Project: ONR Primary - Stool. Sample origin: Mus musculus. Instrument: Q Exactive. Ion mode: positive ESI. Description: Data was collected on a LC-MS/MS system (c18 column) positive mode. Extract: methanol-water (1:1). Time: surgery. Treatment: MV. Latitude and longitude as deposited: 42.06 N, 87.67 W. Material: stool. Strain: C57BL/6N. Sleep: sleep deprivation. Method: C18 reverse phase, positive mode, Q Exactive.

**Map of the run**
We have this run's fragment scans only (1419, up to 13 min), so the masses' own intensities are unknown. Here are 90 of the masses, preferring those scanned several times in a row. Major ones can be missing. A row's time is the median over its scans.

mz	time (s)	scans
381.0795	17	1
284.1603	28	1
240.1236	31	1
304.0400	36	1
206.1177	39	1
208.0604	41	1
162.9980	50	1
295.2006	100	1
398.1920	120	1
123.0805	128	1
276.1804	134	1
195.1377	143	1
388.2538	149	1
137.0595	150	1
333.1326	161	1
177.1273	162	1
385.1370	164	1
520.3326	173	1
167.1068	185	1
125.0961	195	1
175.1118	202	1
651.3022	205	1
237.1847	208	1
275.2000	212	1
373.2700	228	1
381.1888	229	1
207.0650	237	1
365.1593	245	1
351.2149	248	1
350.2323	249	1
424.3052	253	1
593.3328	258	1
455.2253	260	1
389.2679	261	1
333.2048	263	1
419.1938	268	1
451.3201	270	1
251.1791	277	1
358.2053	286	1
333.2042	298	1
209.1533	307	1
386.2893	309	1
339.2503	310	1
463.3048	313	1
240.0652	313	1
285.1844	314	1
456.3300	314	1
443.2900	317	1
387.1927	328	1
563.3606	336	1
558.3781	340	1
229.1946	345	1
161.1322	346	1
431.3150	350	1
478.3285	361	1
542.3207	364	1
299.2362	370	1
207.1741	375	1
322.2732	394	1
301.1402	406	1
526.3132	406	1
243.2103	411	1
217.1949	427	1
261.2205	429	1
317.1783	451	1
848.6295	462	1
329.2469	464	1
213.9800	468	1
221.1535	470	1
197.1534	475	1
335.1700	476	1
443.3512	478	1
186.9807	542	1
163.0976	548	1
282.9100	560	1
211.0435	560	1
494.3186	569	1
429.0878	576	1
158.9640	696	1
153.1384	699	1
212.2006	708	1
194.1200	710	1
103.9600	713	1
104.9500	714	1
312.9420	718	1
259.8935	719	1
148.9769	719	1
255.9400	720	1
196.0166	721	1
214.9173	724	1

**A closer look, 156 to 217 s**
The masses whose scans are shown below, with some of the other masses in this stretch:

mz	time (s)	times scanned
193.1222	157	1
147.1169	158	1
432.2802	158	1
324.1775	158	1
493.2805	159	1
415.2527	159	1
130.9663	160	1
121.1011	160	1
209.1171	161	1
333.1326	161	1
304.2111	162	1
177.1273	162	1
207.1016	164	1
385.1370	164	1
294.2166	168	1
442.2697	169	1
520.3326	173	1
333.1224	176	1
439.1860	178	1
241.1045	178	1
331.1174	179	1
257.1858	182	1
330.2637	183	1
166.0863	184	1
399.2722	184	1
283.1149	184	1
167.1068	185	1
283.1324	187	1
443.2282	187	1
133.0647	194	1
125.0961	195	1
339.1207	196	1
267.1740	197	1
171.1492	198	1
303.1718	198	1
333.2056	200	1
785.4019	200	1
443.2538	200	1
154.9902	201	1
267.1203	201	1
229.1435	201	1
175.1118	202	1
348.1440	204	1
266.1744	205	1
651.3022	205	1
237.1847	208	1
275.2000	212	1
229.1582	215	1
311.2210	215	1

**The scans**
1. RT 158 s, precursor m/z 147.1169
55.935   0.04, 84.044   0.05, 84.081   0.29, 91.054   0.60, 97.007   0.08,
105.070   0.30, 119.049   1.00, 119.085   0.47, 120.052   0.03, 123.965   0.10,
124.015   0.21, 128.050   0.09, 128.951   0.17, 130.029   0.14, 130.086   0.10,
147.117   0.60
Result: Mass differences fit C2H4 to 119.085, C3H6 to 105.070, C4H8 to 91.054. Low-mass fragments fit 119.085 C9H11+, 105.070 C8H9+, 91.054 C7H7+. Often a marker: 91.054 (benzyl or tropylium); isomers are possible.

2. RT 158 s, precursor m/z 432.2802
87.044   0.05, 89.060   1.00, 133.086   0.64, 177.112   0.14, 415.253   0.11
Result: [M+NH4]+ of C18H38O10, probably Nonaethylene glycol, OCCOCCOCCOCCOCCOCCOCCOCCOCCO. Likely class: Organooxygen compounds.
Possible structures for C18H38O10 [M+NH4]+ (probability): Nonaethylene glycol, OCCOCCOCCOCCOCCOCCOCCOCCOCCO, p=88%; something else, p=12%
Annotated peaks: 415.253 C18H39O10+ (loss of NH3); 177.112 C8H17O4+ (*CCOCCOCCOCCO); 133.086 C6H13O3+ (*CCOCCOCCO); 89.060 C4H9O2+ (*CCOCCO); 87.044 C4H7O2+

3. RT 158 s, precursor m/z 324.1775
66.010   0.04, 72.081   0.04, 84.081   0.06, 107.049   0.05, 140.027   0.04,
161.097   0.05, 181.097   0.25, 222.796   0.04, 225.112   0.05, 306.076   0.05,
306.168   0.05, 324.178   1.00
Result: Ion formula probably C15H27NNaO5+. This scan alone may not settle the call.

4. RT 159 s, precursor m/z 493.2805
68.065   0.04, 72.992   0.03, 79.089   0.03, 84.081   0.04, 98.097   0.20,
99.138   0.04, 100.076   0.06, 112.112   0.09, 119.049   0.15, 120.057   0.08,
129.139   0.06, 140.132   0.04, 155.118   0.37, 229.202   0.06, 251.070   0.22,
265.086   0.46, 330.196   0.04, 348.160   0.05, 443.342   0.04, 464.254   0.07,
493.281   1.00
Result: Tentatively O=C1C2c3cc(ccc3OC2c2ccc(O)cc2)C2CC(O)=NCCCN1CCCCNCCCN2 or a related isomer (C28H36N4O4, [M+H]+).
Possible structures for C28H36N4O4 [M+H]+ (probability): O=C1C2c3cc(ccc3OC2c2ccc(O)cc2)C2CC(O)=NCCCN1CCCCNCCCN2, p=35%; O=C1CC2NCCCNCCCCN(CCCN1)C(=O)C=Cc1ccc(O)c(c1)Oc1ccc2cc1, p=12%; O=C1CC2NCCCNCCCCN(CCCN1)C(=O)C1c3c(cccc32)OC1c1ccc(O)cc1, p=11%; O=C1CC2NCCCCNCCCN(CCCN1)C(=O)C1c3cc2ccc3OC1c1ccc(O)cc1, p=6%; something else, p=36%
Annotated peaks: 493.281 precursor; 464.254 C27H34N3O4+ (loss of CH3N); 348.160 C22H22NO3+; 330.196 C22H24N3+; 265.086 C17H13O3+; 251.070 C16H11O3+; 229.202 C11H25N4O+; 155.118 C8H15N2O+; 129.139 C7H17N2+; 120.057 C8H8O+•; 119.049 C8H7O+; 112.112 C7H14N+; 100.076 C5H10NO+; 98.097 C6H12N+; 84.081 C5H10N+; 72.992 C2HO3+

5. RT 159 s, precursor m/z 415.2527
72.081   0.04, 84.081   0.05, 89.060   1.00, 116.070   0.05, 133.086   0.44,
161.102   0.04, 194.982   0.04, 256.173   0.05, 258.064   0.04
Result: Comes out with scan 2, and the two masses fit one molecule, C18H38O10, as [M+NH4]+ there and [M+H]+ here. [M+H]+ of C18H38O10, probably Nonaethylene glycol, OCCOCCOCCOCCOCCOCCOCCOCCOCCO.
Possible structures for C18H38O10 [M+H]+ (probability): Nonaethylene glycol, OCCOCCOCCOCCOCCOCCOCCOCCOCCO, p=72%; something else, p=28%
Annotated peaks: 133.086 C6H13O3+ (*CCOCCOCCO); 89.060 C4H9O2+ (*CCOCCO)

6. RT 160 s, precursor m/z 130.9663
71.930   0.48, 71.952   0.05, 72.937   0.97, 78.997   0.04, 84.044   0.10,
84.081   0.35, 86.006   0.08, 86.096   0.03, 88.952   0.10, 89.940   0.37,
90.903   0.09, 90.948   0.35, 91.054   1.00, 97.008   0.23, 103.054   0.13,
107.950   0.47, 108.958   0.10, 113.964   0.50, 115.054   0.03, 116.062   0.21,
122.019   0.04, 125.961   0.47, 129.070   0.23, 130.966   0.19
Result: Reads as inorganic or metal-containing ion.

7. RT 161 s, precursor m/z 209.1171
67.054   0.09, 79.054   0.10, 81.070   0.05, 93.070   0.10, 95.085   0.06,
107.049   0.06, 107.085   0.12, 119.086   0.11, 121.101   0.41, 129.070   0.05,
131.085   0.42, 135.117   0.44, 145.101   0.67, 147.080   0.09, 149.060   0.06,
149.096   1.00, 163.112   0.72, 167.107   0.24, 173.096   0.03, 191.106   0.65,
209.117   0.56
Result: Tentatively 12-hydroxyjasmonic acid, O=C(O)CC1CCC(=O)C1CC=CCCO or a related isomer (C12H18O4, [M+H-H2O]+).
Possible structures for C12H18O4 [M+H-H2O]+ (probability): 12-hydroxyjasmonic acid, O=C(O)CC1CCC(=O)C1CC=CCCO, p=22%; 4'-hydroxyjasmonic acid, CC(O)C=CCC1C(=O)CCC1CC(=O)O, p=6%; something else, p=72%
Annotated peaks: 209.117 precursor; 191.106 C12H15O2+ (loss of H2O); 167.107 C10H15O2+ (loss of C2H2O); 163.112 C11H15O+ (loss of CH2O2); 149.096 C10H13O+ (loss of C2H4O2); 149.060 C9H9O2+ (loss of C3H8O); 147.080 C10H11O+ (loss of C2H6O2); 145.101 C11H13+ (loss of CH2O2 + H2O); 135.117 C10H15+ (loss of C2H2O3); 131.085 C10H11+ (loss of C2H6O3); 129.070 C10H9+; 121.101 C9H13+ (loss of C3H4O3); 119.086 C9H11+ (loss of C3H6O3); 107.085 C8H11+; 107.049 C7H7O+; 95.085 C7H11+; 93.070 C7H9+; 81.070 C6H9+; 79.054 C6H7+; 67.054 C5H7+

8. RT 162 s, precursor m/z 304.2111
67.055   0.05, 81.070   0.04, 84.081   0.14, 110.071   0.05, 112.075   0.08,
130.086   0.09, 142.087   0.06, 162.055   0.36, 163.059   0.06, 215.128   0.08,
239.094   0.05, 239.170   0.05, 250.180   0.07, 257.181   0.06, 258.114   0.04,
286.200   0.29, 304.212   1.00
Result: Likely formula C15H29NO5 ([M+H]+, ion C15H30NO5+).

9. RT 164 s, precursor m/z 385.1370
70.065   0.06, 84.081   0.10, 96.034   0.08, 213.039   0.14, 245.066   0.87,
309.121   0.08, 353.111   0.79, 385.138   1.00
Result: Formula candidates: C15H26KN2O7+ 0.33. Mass differences fit CH4O to 353.111. Low-mass fragments fit 84.081 C5H10N+, 70.065 C4H8N+.

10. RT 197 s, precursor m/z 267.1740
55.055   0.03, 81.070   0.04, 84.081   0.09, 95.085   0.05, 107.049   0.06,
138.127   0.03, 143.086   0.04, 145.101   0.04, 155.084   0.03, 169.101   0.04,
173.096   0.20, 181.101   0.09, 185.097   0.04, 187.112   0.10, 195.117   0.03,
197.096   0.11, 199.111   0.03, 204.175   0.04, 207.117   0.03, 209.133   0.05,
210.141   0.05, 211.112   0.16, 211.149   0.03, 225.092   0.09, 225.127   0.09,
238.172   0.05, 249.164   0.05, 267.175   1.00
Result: Mass differences fit H2O to 249.164, C3H6 to 225.127, C4H8 to 211.112, C5H8 to 199.111. Low-mass fragments fit 169.101 C13H13+, 145.101 C11H13+, 143.086 C11H11+, 95.085 C7H11+, 81.070 C6H9+, 55.055 C4H7+.

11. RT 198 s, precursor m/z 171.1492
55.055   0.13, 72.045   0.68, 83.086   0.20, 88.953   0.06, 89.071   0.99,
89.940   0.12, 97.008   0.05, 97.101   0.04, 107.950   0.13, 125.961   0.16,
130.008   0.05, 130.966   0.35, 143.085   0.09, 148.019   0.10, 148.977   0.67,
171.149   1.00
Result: [M+H]+ of C9H18N2O; best candidate, uncertain: 3-Cyclohexyl-1,1-dimethylurea, CN(C)C(=O)NC1CCCCC1.
Possible structures for C9H18N2O [M+H]+ (probability): 3-Cyclohexyl-1,1-dimethylurea, CN(C)C(=O)NC1CCCCC1, p=60%; something else, p=40%
Annotated peaks: 171.149 precursor; 89.071 C3H9N2O+ (loss of C6H10); 83.086 C6H11+ (loss of C3H8N2O); 72.045 C3H6NO+ (loss of C6H13N); 55.055 C4H7+

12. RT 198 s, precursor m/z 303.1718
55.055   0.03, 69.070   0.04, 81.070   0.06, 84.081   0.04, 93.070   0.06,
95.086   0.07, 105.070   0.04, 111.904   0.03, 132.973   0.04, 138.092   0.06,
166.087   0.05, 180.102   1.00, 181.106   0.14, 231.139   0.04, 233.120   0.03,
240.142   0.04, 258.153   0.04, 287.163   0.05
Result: Ion formula probably C17H23N2O3+.
Annotated peaks: 180.102 C10H14NO2+; 166.087 C9H12NO2+; 138.092 C8H12NO+; 105.070 C8H9+; 95.086 C7H11+; 93.070 C7H9+; 81.070 C6H9+; 69.070 C5H9+

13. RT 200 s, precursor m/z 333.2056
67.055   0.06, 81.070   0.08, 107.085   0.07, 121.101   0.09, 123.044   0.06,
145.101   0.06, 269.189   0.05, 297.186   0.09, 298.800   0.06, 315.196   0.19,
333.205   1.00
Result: [M+H]+ of C20H28O4; best candidate, uncertain: C=C1CCC2C(C)(CO)C(O)CCC2(C)C1C=CC1=CCOC1=O.
Possible structures for C20H28O4 [M+H]+ (probability): C=C1CCC2C(C)(CO)C(O)CCC2(C)C1C=CC1=CCOC1=O, p=59%; CC1CC(O)C2(C)C(C(=O)O)=CCCC2C1(C)CCc1ccoc1, p=4%; something else, p=37%
Annotated peaks: 333.205 precursor; 315.196 C20H27O3+ (loss of H2O); 297.186 C20H25O2+ (loss of 2 H2O); 269.189 C19H25O+ (loss of CH2O2 + H2O); 145.101 C11H13+; 123.044 C7H7O2+; 121.101 C9H13+; 107.085 C8H11+; 81.070 C6H9+; 67.055 C5H7+

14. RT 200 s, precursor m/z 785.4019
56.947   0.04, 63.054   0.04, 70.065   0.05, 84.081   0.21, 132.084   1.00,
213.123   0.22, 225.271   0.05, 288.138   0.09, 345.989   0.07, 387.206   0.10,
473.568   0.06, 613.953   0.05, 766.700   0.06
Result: Likely formula C38H56N8O8S ([M+H]+, ion C38H57N8O8S+).
Possible structures for C38H56N8O8S [M+H]+ (probability): CSCCC(C(=O)NC(CCC(N)=O)C(=O)NC(C(=O)NC(Cc1c[nH]c2ccccc12)C(=O)N1CCCC1C(=O)N1CCCC1C(=O)O)C(C)C)N(C)C (in silico), p=10%; something else, p=90%
Annotated peaks: 132.084 C6H14NS+; 84.081 C5H10N+; 70.065 C4H8N+

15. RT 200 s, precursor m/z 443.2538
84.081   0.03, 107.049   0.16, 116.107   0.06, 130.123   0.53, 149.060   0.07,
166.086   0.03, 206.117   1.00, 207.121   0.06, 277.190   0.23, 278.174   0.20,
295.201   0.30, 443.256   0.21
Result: Likely formula C25H34N2O5 ([M+H]+, ion C25H35N2O5+).
Possible structures for C25H34N2O5 [M+H]+ (probability): O=C(CCc1ccc(O)cc1)NCCCN(CCCCO)C(=O)CCc1ccc(O)cc1 (in silico), p=18%; something else, p=82%
Annotated peaks: 443.256 precursor; 295.201 C16H27N2O3+; 278.174 C16H24NO3+; 277.190 C16H25N2O2+; 206.117 C12H16NO2+; 149.060 C9H9O2+; 130.123 C7H16NO+; 116.107 C6H14NO+; 107.049 C7H7O+

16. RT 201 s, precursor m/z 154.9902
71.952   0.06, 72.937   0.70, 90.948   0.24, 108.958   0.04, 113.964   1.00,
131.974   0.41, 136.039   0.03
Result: Reads as inorganic or metal-containing ion.

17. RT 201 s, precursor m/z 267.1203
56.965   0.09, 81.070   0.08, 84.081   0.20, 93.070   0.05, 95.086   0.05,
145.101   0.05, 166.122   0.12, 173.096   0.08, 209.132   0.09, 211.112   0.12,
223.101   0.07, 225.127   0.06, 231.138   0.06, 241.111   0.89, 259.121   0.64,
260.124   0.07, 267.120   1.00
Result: Low-mass fragments fit 145.101 C11H13+, 95.086 C7H11+, 93.070 C7H9+, 84.081 C5H10N+, 81.070 C6H9+. Often a marker: 84.081 (lysine or pipecolate immonium); isomers are possible.

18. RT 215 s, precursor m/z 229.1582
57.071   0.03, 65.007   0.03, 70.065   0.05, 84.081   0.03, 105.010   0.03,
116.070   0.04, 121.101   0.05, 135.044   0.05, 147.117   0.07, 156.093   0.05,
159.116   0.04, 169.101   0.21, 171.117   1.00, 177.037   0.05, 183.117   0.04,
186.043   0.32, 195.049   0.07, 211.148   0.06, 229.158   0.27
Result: Ion formula C16H21O+; adduct and structure open.
Annotated peaks: 229.158 precursor; 211.148 C16H19+ (loss of H2O); 183.117 C14H15+ (loss of C2H6O); 171.117 C13H15+ (loss of C3H6O); 169.101 C13H13+ (loss of C3H8O); 159.116 C12H15+ (loss of C4H6O); 147.117 C11H15+ (loss of C5H6O); 121.101 C9H13+

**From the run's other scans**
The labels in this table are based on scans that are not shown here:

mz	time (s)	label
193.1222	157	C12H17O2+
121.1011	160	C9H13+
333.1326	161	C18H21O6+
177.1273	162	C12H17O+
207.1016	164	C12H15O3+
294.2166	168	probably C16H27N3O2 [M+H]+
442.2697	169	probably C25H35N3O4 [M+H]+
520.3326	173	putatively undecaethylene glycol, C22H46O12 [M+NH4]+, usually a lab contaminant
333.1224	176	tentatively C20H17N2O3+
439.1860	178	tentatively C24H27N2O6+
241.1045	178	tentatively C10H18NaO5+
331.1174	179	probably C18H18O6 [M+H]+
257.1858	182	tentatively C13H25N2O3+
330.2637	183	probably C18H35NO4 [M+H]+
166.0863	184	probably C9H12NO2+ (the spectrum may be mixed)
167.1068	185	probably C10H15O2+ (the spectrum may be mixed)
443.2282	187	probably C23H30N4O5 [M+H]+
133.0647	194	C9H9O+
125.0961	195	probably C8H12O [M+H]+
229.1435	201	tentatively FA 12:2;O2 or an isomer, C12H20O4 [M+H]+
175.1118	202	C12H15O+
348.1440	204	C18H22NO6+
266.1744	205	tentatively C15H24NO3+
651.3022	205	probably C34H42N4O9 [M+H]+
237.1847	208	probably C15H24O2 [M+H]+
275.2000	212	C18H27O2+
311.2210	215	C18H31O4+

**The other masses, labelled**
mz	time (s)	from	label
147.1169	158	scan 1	unknown
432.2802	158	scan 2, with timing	probably [M+NH4]+ of the molecule that gives 415.2527 (likely Nonaethylene glycol), usually a lab contaminant
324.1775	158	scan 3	tentatively C15H27NNaO5+
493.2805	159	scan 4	tentatively O=C1C2c3cc(ccc3OC2c2ccc(O)cc2)C2CC(O)=NCCCN1CCCCNCCCN2 or an isomer, C28H36N4O4 [M+H]+
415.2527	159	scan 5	likely Nonaethylene glycol, C18H38O10 [M+H]+, usually a lab contaminant
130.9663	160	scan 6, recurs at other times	probably an inorganic or metal-containing ion (perhaps background, or a peak's tail)
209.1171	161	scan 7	tentatively 12-hydroxyjasmonic acid or an isomer, C12H18O4 [M+H-H2O]+
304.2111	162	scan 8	probably C15H29NO5 [M+H]+
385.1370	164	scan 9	unknown
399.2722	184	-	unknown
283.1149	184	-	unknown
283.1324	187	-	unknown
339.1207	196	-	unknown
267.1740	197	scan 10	unknown
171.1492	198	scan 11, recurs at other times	tentatively 3-Cyclohexyl-1,1-dimethylurea, C9H18N2O [M+H]+ (perhaps background, or a peak's tail)
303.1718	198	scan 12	tentatively C17H23N2O3+
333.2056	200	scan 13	tentatively C=C1CCC2C(C)(CO)C(O)CCC2(C)C1C=CC1=CCOC1=O, C20H28O4 [M+H]+
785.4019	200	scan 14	probably C38H56N8O8S [M+H]+
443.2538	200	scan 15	probably C25H34N2O5 [M+H]+
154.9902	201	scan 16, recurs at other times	probably an inorganic or metal-containing ion (perhaps background, or a peak's tail)
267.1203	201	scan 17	unknown
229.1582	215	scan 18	C16H21O+

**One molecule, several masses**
- At 159 s, 2 masses probably come from one molecule, likely Nonaethylene glycol (C18H38O10), usually a lab contaminant: 415.2527 [M+H]+ and 432.2802 [M+NH4]+.